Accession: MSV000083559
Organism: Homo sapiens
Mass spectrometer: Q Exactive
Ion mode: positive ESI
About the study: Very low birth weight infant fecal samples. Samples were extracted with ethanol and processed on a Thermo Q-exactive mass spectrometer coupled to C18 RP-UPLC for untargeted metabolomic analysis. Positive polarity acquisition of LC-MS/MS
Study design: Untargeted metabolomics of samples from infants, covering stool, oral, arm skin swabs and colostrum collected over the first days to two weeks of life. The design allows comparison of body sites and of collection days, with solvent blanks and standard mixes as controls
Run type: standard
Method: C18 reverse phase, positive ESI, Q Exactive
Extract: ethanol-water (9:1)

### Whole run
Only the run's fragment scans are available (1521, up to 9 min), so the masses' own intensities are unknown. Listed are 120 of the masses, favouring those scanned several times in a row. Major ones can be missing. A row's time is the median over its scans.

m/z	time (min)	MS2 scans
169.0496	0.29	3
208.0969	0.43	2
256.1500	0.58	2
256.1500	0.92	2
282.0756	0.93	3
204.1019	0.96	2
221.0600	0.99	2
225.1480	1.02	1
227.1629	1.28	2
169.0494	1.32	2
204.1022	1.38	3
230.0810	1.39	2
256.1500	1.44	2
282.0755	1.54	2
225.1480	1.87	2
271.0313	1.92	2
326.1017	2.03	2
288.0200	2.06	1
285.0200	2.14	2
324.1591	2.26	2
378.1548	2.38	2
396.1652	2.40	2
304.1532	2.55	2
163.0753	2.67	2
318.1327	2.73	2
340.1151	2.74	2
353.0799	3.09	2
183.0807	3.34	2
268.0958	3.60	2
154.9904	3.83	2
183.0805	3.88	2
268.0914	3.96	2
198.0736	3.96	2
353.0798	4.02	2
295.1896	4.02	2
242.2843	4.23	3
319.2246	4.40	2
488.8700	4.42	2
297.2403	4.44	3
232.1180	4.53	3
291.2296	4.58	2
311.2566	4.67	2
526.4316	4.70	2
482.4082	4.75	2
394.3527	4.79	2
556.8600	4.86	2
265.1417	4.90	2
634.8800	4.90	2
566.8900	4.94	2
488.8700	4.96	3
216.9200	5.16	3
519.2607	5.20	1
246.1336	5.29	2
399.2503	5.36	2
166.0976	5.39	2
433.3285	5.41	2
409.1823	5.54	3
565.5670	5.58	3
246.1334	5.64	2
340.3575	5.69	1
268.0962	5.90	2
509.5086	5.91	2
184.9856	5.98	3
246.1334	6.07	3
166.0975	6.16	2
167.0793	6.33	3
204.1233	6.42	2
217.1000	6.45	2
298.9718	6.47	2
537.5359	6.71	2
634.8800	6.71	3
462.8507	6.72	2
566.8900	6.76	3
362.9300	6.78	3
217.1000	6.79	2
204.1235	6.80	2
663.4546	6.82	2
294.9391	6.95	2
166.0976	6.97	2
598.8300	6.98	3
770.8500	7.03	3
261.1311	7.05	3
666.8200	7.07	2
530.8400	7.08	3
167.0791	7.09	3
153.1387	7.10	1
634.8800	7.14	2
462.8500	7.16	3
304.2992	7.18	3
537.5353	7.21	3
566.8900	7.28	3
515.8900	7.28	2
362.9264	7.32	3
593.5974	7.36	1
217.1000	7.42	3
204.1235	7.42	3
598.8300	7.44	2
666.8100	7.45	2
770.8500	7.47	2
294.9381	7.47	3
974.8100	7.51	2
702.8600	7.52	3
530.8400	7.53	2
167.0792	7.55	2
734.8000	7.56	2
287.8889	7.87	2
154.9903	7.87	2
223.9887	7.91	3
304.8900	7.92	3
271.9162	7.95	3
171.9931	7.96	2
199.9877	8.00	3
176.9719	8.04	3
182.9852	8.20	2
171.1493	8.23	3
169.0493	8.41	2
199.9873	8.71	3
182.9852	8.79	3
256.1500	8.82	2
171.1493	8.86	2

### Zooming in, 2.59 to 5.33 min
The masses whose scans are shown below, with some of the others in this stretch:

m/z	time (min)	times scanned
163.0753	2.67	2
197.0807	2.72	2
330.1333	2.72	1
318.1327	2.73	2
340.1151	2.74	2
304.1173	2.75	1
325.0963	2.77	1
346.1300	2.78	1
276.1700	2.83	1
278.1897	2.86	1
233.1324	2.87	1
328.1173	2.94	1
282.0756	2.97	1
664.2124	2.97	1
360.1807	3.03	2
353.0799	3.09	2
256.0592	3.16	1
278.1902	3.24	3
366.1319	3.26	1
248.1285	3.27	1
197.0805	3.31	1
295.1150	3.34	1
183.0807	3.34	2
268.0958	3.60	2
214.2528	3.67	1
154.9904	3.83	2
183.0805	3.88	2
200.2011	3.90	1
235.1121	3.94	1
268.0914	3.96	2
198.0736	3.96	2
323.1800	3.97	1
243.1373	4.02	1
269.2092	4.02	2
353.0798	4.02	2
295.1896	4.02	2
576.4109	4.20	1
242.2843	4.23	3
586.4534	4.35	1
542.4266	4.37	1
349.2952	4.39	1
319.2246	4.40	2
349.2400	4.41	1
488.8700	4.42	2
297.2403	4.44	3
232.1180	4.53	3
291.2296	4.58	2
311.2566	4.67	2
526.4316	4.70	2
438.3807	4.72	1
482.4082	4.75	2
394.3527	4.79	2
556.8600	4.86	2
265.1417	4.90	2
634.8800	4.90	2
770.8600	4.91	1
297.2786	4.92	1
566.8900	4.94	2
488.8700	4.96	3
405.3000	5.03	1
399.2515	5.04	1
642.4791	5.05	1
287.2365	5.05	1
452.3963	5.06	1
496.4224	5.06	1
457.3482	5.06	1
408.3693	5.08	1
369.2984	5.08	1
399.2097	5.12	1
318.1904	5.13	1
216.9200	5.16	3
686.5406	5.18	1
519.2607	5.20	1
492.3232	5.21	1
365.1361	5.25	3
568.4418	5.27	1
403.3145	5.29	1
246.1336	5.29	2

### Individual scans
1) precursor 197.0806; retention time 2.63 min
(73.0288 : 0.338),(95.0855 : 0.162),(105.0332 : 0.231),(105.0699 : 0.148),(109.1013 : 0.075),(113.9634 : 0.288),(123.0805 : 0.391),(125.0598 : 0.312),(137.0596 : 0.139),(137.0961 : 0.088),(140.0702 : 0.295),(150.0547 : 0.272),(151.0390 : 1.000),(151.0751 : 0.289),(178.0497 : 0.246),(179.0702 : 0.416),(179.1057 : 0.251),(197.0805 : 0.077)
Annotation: C10H13O4+; most likely C10H12O4 as [M+H]+. No structure assigned. Estimated probability 0.70.
Structure candidates for C10H12O4 [M+H]+, most likely first: 25% Cantharidin, CC12C(=O)OC(=O)C1(C)C1CCC2O1; 5% beta-Hydroxypropiovanillone, COc1cc(C(=O)CCO)ccc1O; 70% none of these
Assigned peaks: 73.0288: C3H5O2+; 95.0855: C7H11+; 105.0332: C7H5O+ (loss of C3H8O3); 105.0699: C8H9+ (loss of C2H4O4); 109.1013: C8H13+ (loss of C2O4); 123.0805: C8H11O+ (loss of C2H2O3); 125.0598: C7H9O2+ (loss of C3H4O2); 137.0596: C8H9O2+ (loss of C2H4O2); 151.0390: C8H7O3+ (loss of C2H6O); 151.0751: C9H11O2+ (loss of CH2O2); 179.0702: C10H11O3+ (loss of H2O); 197.0805: precursor

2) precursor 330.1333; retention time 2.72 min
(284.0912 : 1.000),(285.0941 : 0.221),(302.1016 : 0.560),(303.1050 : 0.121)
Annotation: C18H20NO5+; most likely C18H19NO5 as [M+H]+. No structure assigned. Estimated probability 0.98.
Assigned peaks: 284.0912: C16H14NO4+ (loss of C2H6O); 302.1016: C16H16NO5+ (loss of C2H4)

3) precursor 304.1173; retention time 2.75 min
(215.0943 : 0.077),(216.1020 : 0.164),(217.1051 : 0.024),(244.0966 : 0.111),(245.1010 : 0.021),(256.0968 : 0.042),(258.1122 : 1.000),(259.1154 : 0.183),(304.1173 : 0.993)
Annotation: C16H18NO5+; most likely C16H17NO5 as [M+H]+. No structure assigned. Estimated probability 0.91.
Assigned peaks: 216.1020: C13H14NO2+ (loss of C3H4O3); 244.0966: C14H14NO3+ (loss of C2H4O2); 256.0968: C15H14NO3+ (loss of CH4O2); 258.1122: C15H16NO3+ (loss of CH2O2); 304.1173: precursor

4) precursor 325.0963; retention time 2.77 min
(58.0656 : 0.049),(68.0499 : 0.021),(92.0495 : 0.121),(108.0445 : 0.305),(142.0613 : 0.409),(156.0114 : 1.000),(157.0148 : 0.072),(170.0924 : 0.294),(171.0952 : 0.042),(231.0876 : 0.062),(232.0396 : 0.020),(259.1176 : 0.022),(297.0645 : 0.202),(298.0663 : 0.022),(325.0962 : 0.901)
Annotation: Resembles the [M+H]+ spectrum of sulfacytine (CCn1ccc(NS(=O)(=O)c2ccc(N)cc2)nc1=O, m/z 295.0859); the precursor differs by +CH2O. So [M+H]+ of C13H16N4O4S. Treat the relationship as a lead only.
Assigned peaks: 68.0499: C4H6N+; 92.0495: C6H6N+; 108.0445: C6H6NO+; 142.0613: C5H8N3O2+; 156.0114: C6H6NO2S+; 170.0924: C7H12N3O2+; 325.0962: precursor

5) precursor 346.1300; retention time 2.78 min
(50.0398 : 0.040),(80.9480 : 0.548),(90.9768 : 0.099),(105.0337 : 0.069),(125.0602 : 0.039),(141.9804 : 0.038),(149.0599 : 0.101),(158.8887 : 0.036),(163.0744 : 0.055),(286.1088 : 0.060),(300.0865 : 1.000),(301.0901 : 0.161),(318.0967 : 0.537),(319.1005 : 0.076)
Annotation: C18H20NO6+; most likely C18H19NO6 as [M+H]+. No structure assigned. Estimated probability 0.92.
Assigned peaks: 105.0337: C7H5O+; 149.0599: C9H9O2+; 163.0744: C10H11O2+; 286.1088: C16H16NO4+ (loss of C2H4O2); 300.0865: C16H14NO5+ (loss of C2H6O); 318.0967: C16H16NO6+ (loss of C2H4)

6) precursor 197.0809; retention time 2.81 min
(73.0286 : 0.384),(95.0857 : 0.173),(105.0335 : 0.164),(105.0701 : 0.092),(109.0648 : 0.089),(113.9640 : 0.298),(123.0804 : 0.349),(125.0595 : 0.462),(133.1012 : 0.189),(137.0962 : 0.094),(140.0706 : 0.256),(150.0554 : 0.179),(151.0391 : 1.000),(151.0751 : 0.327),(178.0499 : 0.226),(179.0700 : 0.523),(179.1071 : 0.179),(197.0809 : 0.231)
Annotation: C10H13O4+; most likely C10H12O4 as [M+H]+. No structure assigned. Estimated probability 0.92.
Structure candidates for C10H12O4 [M+H]+, most likely first: 21% beta-Hydroxypropiovanillone, COc1cc(C(=O)CCO)ccc1O; 79% none of these
Assigned peaks: 73.0286: C3H5O2+; 95.0857: C7H11+; 105.0335: C7H5O+ (loss of C3H8O3); 105.0701: C8H9+ (loss of C2H4O4); 109.0648: C7H9O+ (loss of C3H4O3); 123.0804: C8H11O+ (loss of C2H2O3); 125.0595: C7H9O2+ (loss of C3H4O2); 151.0391: C8H7O3+ (loss of C2H6O); 151.0751: C9H11O2+ (loss of CH2O2); 179.0700: C10H11O3+ (loss of H2O); 197.0809: precursor

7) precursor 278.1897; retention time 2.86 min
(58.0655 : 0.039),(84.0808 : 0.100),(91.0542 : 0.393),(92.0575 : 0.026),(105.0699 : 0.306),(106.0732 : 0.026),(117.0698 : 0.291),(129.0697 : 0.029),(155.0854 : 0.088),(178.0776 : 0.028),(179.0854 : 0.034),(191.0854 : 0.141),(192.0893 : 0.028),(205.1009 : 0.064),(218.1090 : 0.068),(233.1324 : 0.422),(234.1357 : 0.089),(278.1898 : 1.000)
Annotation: C20H23N, seen as [M+H]+. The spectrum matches Amitriptyline, CN(C)CCC=C1c2ccccc2CCc2ccccc21 (MSI level 2). Class: Dibenzocycloheptenes.
Assigned peaks: 58.0655: C3H8N+ dimethyliminium; 84.0808: C5H10N+; 91.0542: C7H7+ benzyl/tropylium; 105.0699: C8H9+; 117.0698: C9H9+; 129.0697: C10H9+; 155.0854: C12H11+; 179.0854: C14H11+ (loss of C6H13N); 191.0854: C15H11+ (loss of C5H13N); 205.1009: C16H13+ (loss of C4H11N); 218.1090: C17H14+•; 233.1324: C18H17+ (loss of C2H7N); 278.1898: precursor

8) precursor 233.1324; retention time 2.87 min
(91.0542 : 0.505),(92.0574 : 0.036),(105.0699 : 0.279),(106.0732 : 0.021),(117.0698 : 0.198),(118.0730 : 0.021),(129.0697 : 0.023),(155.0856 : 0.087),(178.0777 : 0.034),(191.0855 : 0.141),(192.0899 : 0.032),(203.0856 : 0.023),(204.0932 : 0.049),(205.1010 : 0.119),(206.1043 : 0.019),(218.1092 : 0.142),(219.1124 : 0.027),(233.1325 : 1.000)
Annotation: Composition C18H17+; not identified further. Estimated probability 1.00.
Assigned peaks: 91.0542: C7H7+; 105.0699: C8H9+; 117.0698: C9H9+; 129.0697: C10H9+; 155.0856: C12H11+ (loss of C6H6); 191.0855: C15H11+ (loss of C3H6); 203.0856: C16H11+ (loss of C2H6); 205.1010: C16H13+ (loss of C2H4); 218.1092: C17H14+•; 233.1325: precursor

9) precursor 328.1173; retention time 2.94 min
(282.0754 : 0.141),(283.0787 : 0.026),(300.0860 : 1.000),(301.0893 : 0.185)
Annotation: C18H18NO5+; most likely C18H17NO5 as [M+H]+. No structure assigned. Estimated probability 0.94.
Assigned peaks: 282.0754: C16H12NO4+ (loss of C2H6O); 300.0860: C16H14NO5+ (loss of C2H4)

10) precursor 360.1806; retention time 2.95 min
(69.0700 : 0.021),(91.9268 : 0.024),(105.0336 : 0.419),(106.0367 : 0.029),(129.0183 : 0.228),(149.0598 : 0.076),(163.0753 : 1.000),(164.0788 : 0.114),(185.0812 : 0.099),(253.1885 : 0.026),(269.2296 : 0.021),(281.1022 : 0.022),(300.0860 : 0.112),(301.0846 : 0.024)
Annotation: C20H26NO5+; most likely C20H22O5 as [M+NH4]+. No structure assigned. Estimated probability 0.94. Likely class: Benzene and substituted derivatives.
Assigned peaks: 105.0336: C7H5O+; 129.0183: C5H5O4+; 149.0598: C9H9O2+; 163.0753: C10H11O2+; 185.0812: C9H13O4+

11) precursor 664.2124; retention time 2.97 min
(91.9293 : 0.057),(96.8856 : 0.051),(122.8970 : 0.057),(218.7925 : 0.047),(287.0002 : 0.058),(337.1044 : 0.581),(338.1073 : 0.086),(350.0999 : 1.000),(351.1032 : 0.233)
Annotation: Ranked ion formulas (unconfirmed): C36H35NNaO10+ 0.08.

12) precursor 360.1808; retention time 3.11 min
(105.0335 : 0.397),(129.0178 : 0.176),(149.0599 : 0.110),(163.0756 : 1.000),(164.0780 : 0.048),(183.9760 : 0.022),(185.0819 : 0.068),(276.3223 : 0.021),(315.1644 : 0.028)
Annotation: C20H26NO5+; most likely C20H22O5 as [M+NH4]+. No structure assigned. Estimated probability 0.95. Likely class: Benzene and substituted derivatives.
Assigned peaks: 105.0335: C7H5O+; 129.0178: C5H5O4+; 149.0599: C9H9O2+; 163.0756: C10H11O2+; 185.0819: C9H13O4+

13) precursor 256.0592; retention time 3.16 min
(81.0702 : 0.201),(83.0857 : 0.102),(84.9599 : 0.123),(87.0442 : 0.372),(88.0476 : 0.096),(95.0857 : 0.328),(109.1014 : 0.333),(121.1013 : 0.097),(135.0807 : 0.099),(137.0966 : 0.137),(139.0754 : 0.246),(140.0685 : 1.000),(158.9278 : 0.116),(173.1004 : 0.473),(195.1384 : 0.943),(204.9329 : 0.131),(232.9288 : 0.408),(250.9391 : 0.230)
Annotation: Small ions: 87.0442 C4H7O2+, 81.0702 C6H9+.

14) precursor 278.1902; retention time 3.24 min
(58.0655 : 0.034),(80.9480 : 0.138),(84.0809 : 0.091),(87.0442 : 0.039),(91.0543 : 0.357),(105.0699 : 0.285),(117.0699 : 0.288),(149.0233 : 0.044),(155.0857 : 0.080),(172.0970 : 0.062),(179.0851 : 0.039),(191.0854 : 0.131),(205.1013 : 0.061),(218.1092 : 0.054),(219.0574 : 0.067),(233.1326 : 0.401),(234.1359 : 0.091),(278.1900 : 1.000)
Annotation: Composition C20H24N+; not identified further. Estimated probability 1.00. Likely class: Dibenzocycloheptenes.
Assigned peaks: 58.0655: C3H8N+; 84.0809: C5H10N+; 91.0543: C7H7+; 105.0699: C8H9+; 117.0699: C9H9+; 155.0857: C12H11+; 179.0851: C14H11+ (loss of C6H13N); 191.0854: C15H11+ (loss of C5H13N); 205.1013: C16H13+ (loss of C4H11N); 218.1092: C17H14+•; 233.1326: C18H17+ (loss of C2H7N); 278.1900: precursor

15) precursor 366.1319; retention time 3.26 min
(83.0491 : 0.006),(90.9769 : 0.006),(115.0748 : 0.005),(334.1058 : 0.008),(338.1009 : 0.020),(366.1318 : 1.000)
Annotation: C19H21NNaO5+; most likely C19H21NO5 as [M+Na]+. No structure assigned. Another ion of the same compound would help confirm this. Estimated probability 0.73.
Assigned peaks: 83.0491: C5H7O+; 115.0748: C6H11O2+; 334.1058: C18H17NNaO4+ (loss of CH4O); 338.1009: C17H17NNaO5+ (loss of C2H4); 366.1318: precursor

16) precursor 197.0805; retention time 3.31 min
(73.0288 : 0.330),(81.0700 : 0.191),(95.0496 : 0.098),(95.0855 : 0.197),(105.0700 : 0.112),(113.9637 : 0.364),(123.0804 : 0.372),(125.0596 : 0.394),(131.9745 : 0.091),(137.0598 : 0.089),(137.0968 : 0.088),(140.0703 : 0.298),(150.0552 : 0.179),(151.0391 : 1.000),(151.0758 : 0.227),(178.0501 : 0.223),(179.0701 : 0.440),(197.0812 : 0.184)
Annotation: C10H13O4+; most likely C10H12O4 as [M+H]+. No structure assigned. Estimated probability 0.92.
Structure candidates for C10H12O4 [M+H]+, most likely first: 19% beta-Hydroxypropiovanillone, COc1cc(C(=O)CCO)ccc1O; 81% none of these
Assigned peaks: 73.0288: C3H5O2+; 81.0700: C6H9+; 95.0496: C6H7O+; 95.0855: C7H11+; 105.0700: C8H9+ (loss of C2H4O4); 123.0804: C8H11O+ (loss of C2H2O3); 125.0596: C7H9O2+ (loss of C3H4O2); 137.0598: C8H9O2+ (loss of C2H4O2); 151.0391: C8H7O3+ (loss of C2H6O); 151.0758: C9H11O2+ (loss of CH2O2); 179.0701: C10H11O3+ (loss of H2O); 197.0812: precursor

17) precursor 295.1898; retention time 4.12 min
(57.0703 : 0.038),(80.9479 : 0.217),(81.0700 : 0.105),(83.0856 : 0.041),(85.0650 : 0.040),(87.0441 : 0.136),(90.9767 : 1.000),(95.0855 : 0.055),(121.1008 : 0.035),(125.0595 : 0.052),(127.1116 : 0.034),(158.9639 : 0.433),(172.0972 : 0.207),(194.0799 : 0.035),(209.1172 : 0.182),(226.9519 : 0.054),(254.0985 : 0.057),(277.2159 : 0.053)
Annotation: Best ion formula, uncertain: C15H28NaO4+. Some main peaks are unassigned, so the spectrum may be mixed.

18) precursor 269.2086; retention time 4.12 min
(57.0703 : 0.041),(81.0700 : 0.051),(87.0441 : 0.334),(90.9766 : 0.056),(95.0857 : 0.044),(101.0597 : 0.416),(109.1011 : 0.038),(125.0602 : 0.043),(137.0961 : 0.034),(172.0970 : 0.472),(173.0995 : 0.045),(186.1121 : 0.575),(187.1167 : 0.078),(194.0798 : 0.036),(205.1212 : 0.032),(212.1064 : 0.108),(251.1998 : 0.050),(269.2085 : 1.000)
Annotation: Small ions: 57.0703 C4H9+.

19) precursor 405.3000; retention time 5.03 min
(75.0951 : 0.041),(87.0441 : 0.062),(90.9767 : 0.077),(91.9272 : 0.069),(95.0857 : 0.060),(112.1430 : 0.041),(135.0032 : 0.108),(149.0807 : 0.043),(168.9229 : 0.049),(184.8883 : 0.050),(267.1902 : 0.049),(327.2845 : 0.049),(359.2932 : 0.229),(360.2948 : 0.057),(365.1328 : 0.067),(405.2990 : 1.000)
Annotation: Best ion formula, uncertain: C25H41O4+. A better scan would help confirm this.

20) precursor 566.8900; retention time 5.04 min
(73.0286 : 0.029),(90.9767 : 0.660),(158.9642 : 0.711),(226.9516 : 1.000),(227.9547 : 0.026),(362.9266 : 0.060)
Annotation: Reads as salt cluster ion. Estimated probability 0.80.

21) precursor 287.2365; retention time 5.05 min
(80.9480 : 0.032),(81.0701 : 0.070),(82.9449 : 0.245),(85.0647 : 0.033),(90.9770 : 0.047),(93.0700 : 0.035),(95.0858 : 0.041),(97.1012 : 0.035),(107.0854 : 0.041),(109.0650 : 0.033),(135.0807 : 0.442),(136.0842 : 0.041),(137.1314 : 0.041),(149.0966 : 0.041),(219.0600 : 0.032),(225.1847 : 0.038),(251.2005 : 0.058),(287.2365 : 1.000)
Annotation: C20H31O+; most likely C20H30O as [M+H]+. No structure assigned. Estimated probability 0.71.
Structure candidates for C20H30O [M+H]+, most likely first: 5% CC1=CC23CCC4C(C)(C)CCCC4(C)C2CC1CC3=O; 5% Ferruginol, CC(C)c1cc2c(cc1O)C1(C)CCCC(C)(C)C1CC2; 90% none of these
Assigned peaks: 81.0701: C6H9+; 85.0647: C5H9O+; 93.0700: C7H9+; 95.0858: C7H11+; 97.1012: C7H13+; 107.0854: C8H11+; 109.0650: C7H9O+; 135.0807: C9H11O+; 137.1314: C10H17+; 149.0966: C10H13O+; 287.2365: precursor

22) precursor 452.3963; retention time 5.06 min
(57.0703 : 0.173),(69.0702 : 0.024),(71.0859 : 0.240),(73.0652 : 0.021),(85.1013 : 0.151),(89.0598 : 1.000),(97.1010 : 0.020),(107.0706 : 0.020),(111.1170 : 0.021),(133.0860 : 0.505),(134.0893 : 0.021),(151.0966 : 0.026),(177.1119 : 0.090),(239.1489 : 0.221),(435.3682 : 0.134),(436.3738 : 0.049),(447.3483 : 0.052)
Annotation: [M+NH4]+ of C24H50O6; a weak lead is CCCCCCCCCCCCCCOCCOCCOCCOCCOCCO or something close to it. Estimated probability 0.55. Likely class: Organooxygen compounds.
Assigned peaks: 57.0703: C4H9+; 71.0859: C5H11+; 85.1013: C6H13+; 239.1489: C10H23O6+; 435.3682: C24H51O6+ (loss of NH3)

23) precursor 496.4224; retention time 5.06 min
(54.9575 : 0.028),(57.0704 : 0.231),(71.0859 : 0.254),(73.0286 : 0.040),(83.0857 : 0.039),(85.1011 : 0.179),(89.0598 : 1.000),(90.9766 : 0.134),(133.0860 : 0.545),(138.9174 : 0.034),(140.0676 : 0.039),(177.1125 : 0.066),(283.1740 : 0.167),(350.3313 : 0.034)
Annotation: [M+NH4]+ of C26H54O7; a weak lead is 3,6,9,12,15,18-Hexaoxadotriacontan-1-ol, CCCCCCCCCCCCCCOCCOCCOCCOCCOCCOCCO or something close to it. Estimated probability 0.58. Likely class: Organooxygen compounds.
Assigned peaks: 57.0704: C4H9+; 71.0859: C5H11+; 85.1011: C6H13+; 283.1740: C12H27O7+

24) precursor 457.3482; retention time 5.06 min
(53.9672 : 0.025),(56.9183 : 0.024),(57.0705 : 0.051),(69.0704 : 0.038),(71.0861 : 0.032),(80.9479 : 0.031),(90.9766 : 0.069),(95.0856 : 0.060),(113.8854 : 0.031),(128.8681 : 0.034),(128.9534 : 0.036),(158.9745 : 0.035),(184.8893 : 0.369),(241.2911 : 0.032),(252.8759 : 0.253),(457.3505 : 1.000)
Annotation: Comes out with scan 22, and together they fit one molecule, C24H50O6, as [M+NH4]+ there and [M+Na]+ here. That would make the ion C24H50NaO6+.

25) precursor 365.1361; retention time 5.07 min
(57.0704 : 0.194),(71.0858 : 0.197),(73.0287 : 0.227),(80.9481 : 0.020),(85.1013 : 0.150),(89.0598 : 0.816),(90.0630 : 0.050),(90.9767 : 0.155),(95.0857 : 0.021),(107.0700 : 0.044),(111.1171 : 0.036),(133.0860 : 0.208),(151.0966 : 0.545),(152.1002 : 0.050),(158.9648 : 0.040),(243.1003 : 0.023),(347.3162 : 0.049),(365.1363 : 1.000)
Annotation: Small ions: 107.0700 C4H11O3+, 89.0598 C4H9O2+, 85.1013 C6H13+, 73.0287 C3H5O2+, 71.0858 C5H11+, 57.0704 C4H9+. Ranked ion formulas (unconfirmed): C22H21O5+ 0.09.

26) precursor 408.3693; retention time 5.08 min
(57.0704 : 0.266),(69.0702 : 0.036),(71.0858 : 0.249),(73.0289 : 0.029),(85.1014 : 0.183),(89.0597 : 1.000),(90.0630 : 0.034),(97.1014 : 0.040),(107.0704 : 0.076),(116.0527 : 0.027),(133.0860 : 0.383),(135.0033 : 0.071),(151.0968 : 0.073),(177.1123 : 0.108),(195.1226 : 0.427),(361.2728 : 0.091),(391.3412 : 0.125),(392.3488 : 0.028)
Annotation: [M+NH4]+ of C22H46O5; a weak lead is 2-[2-[2-(2-tetradecoxyethoxy)ethoxy]ethoxy]ethanol, CCCCCCCCCCCCCCOCCOCCOCCOCCO or something close to it. Estimated probability 0.69. Likely class: Organooxygen compounds.
Assigned peaks: 57.0704: C4H9+; 71.0858: C5H11+; 85.1014: C6H13+; 97.1014: C7H13+; 107.0704: C4H11O3+; 151.0968: C6H15O4+; 195.1226: C8H19O5+; 391.3412: C22H47O5+ (loss of NH3)

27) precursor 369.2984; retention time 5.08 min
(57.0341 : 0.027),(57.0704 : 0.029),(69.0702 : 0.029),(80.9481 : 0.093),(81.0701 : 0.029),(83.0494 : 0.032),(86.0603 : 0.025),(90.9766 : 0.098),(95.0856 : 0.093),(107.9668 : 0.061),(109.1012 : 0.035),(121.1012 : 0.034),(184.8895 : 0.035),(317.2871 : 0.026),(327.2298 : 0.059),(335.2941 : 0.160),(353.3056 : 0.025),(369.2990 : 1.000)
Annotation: Best ion formula, uncertain: C22H41O4+. A better scan would help confirm this.

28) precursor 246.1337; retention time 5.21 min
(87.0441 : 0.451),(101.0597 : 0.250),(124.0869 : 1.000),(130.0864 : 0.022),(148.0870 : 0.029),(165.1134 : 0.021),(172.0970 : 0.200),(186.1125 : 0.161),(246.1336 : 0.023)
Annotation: C11H20NO5+; most likely C11H19NO5 as [M+H]+. No structure assigned. Estimated probability 0.91. Likely class: Carboxylic acids and derivatives.
Structure candidates for C11H19NO5 [M+H]+, most likely first: 14% CCC(=O)OCCN(CCOC(C)=O)C(C)=O (in silico); 5% CCC(=O)N(CCOC(C)=O)CCOC(C)=O (in silico); 81% none of these
Assigned peaks: 87.0441: C4H7O2+; 101.0597: C5H9O2+; 172.0970: C8H14NO3+ (loss of C3H6O2); 186.1125: C9H16NO3+ (loss of C2H4O2); 246.1336: precursor

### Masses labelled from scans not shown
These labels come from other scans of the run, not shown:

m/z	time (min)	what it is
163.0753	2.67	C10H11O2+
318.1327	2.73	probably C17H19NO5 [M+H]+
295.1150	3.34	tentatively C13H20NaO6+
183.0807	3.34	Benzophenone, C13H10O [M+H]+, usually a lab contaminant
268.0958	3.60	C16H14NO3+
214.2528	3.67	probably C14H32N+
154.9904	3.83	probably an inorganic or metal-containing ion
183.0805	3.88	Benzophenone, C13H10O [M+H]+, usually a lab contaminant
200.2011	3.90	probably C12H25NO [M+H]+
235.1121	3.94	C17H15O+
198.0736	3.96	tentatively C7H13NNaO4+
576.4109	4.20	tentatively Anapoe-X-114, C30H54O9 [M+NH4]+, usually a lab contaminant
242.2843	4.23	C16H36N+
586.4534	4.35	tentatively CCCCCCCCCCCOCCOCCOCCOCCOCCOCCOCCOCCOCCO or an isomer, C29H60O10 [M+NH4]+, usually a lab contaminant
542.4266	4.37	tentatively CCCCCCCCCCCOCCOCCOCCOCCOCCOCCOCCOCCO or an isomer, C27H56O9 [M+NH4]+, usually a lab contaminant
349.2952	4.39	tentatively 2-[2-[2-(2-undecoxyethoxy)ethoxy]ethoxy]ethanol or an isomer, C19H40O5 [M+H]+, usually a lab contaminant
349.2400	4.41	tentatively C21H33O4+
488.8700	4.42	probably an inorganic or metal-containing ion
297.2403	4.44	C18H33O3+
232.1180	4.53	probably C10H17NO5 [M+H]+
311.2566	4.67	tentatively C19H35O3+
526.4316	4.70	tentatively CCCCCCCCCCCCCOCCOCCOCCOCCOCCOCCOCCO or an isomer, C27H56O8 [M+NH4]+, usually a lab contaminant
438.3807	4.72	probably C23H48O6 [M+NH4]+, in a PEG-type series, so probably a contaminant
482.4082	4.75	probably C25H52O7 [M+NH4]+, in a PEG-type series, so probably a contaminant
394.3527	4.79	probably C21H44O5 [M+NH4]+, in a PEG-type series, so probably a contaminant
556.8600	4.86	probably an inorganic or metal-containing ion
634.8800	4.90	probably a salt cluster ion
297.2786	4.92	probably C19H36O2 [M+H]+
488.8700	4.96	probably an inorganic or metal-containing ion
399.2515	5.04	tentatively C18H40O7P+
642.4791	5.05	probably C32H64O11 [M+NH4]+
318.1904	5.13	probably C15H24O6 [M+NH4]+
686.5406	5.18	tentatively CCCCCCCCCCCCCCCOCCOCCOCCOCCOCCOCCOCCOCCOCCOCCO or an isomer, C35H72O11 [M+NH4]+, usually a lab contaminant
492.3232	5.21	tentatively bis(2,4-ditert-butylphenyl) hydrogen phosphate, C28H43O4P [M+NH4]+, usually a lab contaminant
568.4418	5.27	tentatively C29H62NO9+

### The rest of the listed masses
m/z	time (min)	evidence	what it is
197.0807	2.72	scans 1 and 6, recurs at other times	probably C10H12O4 [M+H]+ (perhaps background, or a peak's tail)
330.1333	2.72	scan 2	probably C18H19NO5 [M+H]+
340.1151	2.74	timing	probably [M+Na]+ of the molecule that gives 318.1327 (C17H19NO5)
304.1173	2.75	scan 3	probably C16H17NO5 [M+H]+
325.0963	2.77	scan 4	probably C13H16N4O4S [M+H]+
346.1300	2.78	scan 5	probably C18H19NO6 [M+H]+
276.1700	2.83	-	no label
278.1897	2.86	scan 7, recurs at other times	putatively Amitriptyline, C20H23N [M+H]+ (perhaps background, or a peak's tail)
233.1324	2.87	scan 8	C18H17+
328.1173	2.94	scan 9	probably C18H17NO5 [M+H]+
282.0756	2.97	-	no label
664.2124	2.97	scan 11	no label
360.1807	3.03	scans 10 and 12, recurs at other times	probably C20H22O5 [M+NH4]+ (perhaps background, or a peak's tail)
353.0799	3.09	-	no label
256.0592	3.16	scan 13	no label
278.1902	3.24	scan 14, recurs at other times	C20H24N+ (perhaps background, or a peak's tail)
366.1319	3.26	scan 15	probably C19H21NO5 [M+Na]+
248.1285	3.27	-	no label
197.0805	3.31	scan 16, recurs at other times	probably C10H12O4 [M+H]+ (perhaps background, or a peak's tail)
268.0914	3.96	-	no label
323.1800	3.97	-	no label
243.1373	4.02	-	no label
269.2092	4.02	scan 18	no label
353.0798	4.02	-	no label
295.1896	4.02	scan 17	tentatively C15H28NaO4+ (the spectrum may be mixed)
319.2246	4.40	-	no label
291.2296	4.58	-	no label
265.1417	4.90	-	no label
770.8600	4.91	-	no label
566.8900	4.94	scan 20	probably a salt cluster ion
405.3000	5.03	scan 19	tentatively C25H41O4+
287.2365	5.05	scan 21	probably C20H30O [M+H]+
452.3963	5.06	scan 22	tentatively CCCCCCCCCCCCCCOCCOCCOCCOCCOCCO or an isomer, C24H50O6 [M+NH4]+, usually a lab contaminant
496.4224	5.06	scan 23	tentatively 3,6,9,12,15,18-Hexaoxadotriacontan-1-ol or an isomer, C26H54O7 [M+NH4]+, usually a lab contaminant
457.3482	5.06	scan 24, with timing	probably [M+Na]+ of the molecule that gives 452.3963 (tentatively CCCCCCCCCCCCCCOCCOCCOCCOCCOCCO or an isomer), usually a lab contaminant
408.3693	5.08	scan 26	tentatively 2-[2-[2-(2-tetradecoxyethoxy)ethoxy]ethoxy]ethanol or an isomer, C22H46O5 [M+NH4]+, usually a lab contaminant
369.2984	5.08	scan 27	tentatively C22H41O4+
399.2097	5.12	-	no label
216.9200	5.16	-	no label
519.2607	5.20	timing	probably [M+2Na-H]+ of the molecule that gives 492.3232 (C28H43O4P), usually a lab contaminant
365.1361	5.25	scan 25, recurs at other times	no label (perhaps background, or a peak's tail)
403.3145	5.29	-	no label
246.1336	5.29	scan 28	probably C11H19NO5 [M+H]+

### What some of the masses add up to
- At 2.73 min, 2 masses probably come from one molecule, C17H19NO5: 318.1327 [M+H]+ and 340.1151 [M+Na]+.
- At 5.06 min, 2 masses probably come from one molecule, tentatively CCCCCCCCCCCCCCOCCOCCOCCOCCOCCO or an isomer (C24H50O6), usually a lab contaminant: 452.3963 [M+NH4]+ and 457.3482 [M+Na]+.
- At 5.21 min, 2 masses probably come from one molecule, tentatively bis(2,4-ditert-butylphenyl) hydrogen phosphate (C28H43O4P), usually a lab contaminant: 492.3232 [M+NH4]+ and 519.2607 [M+2Na-H]+.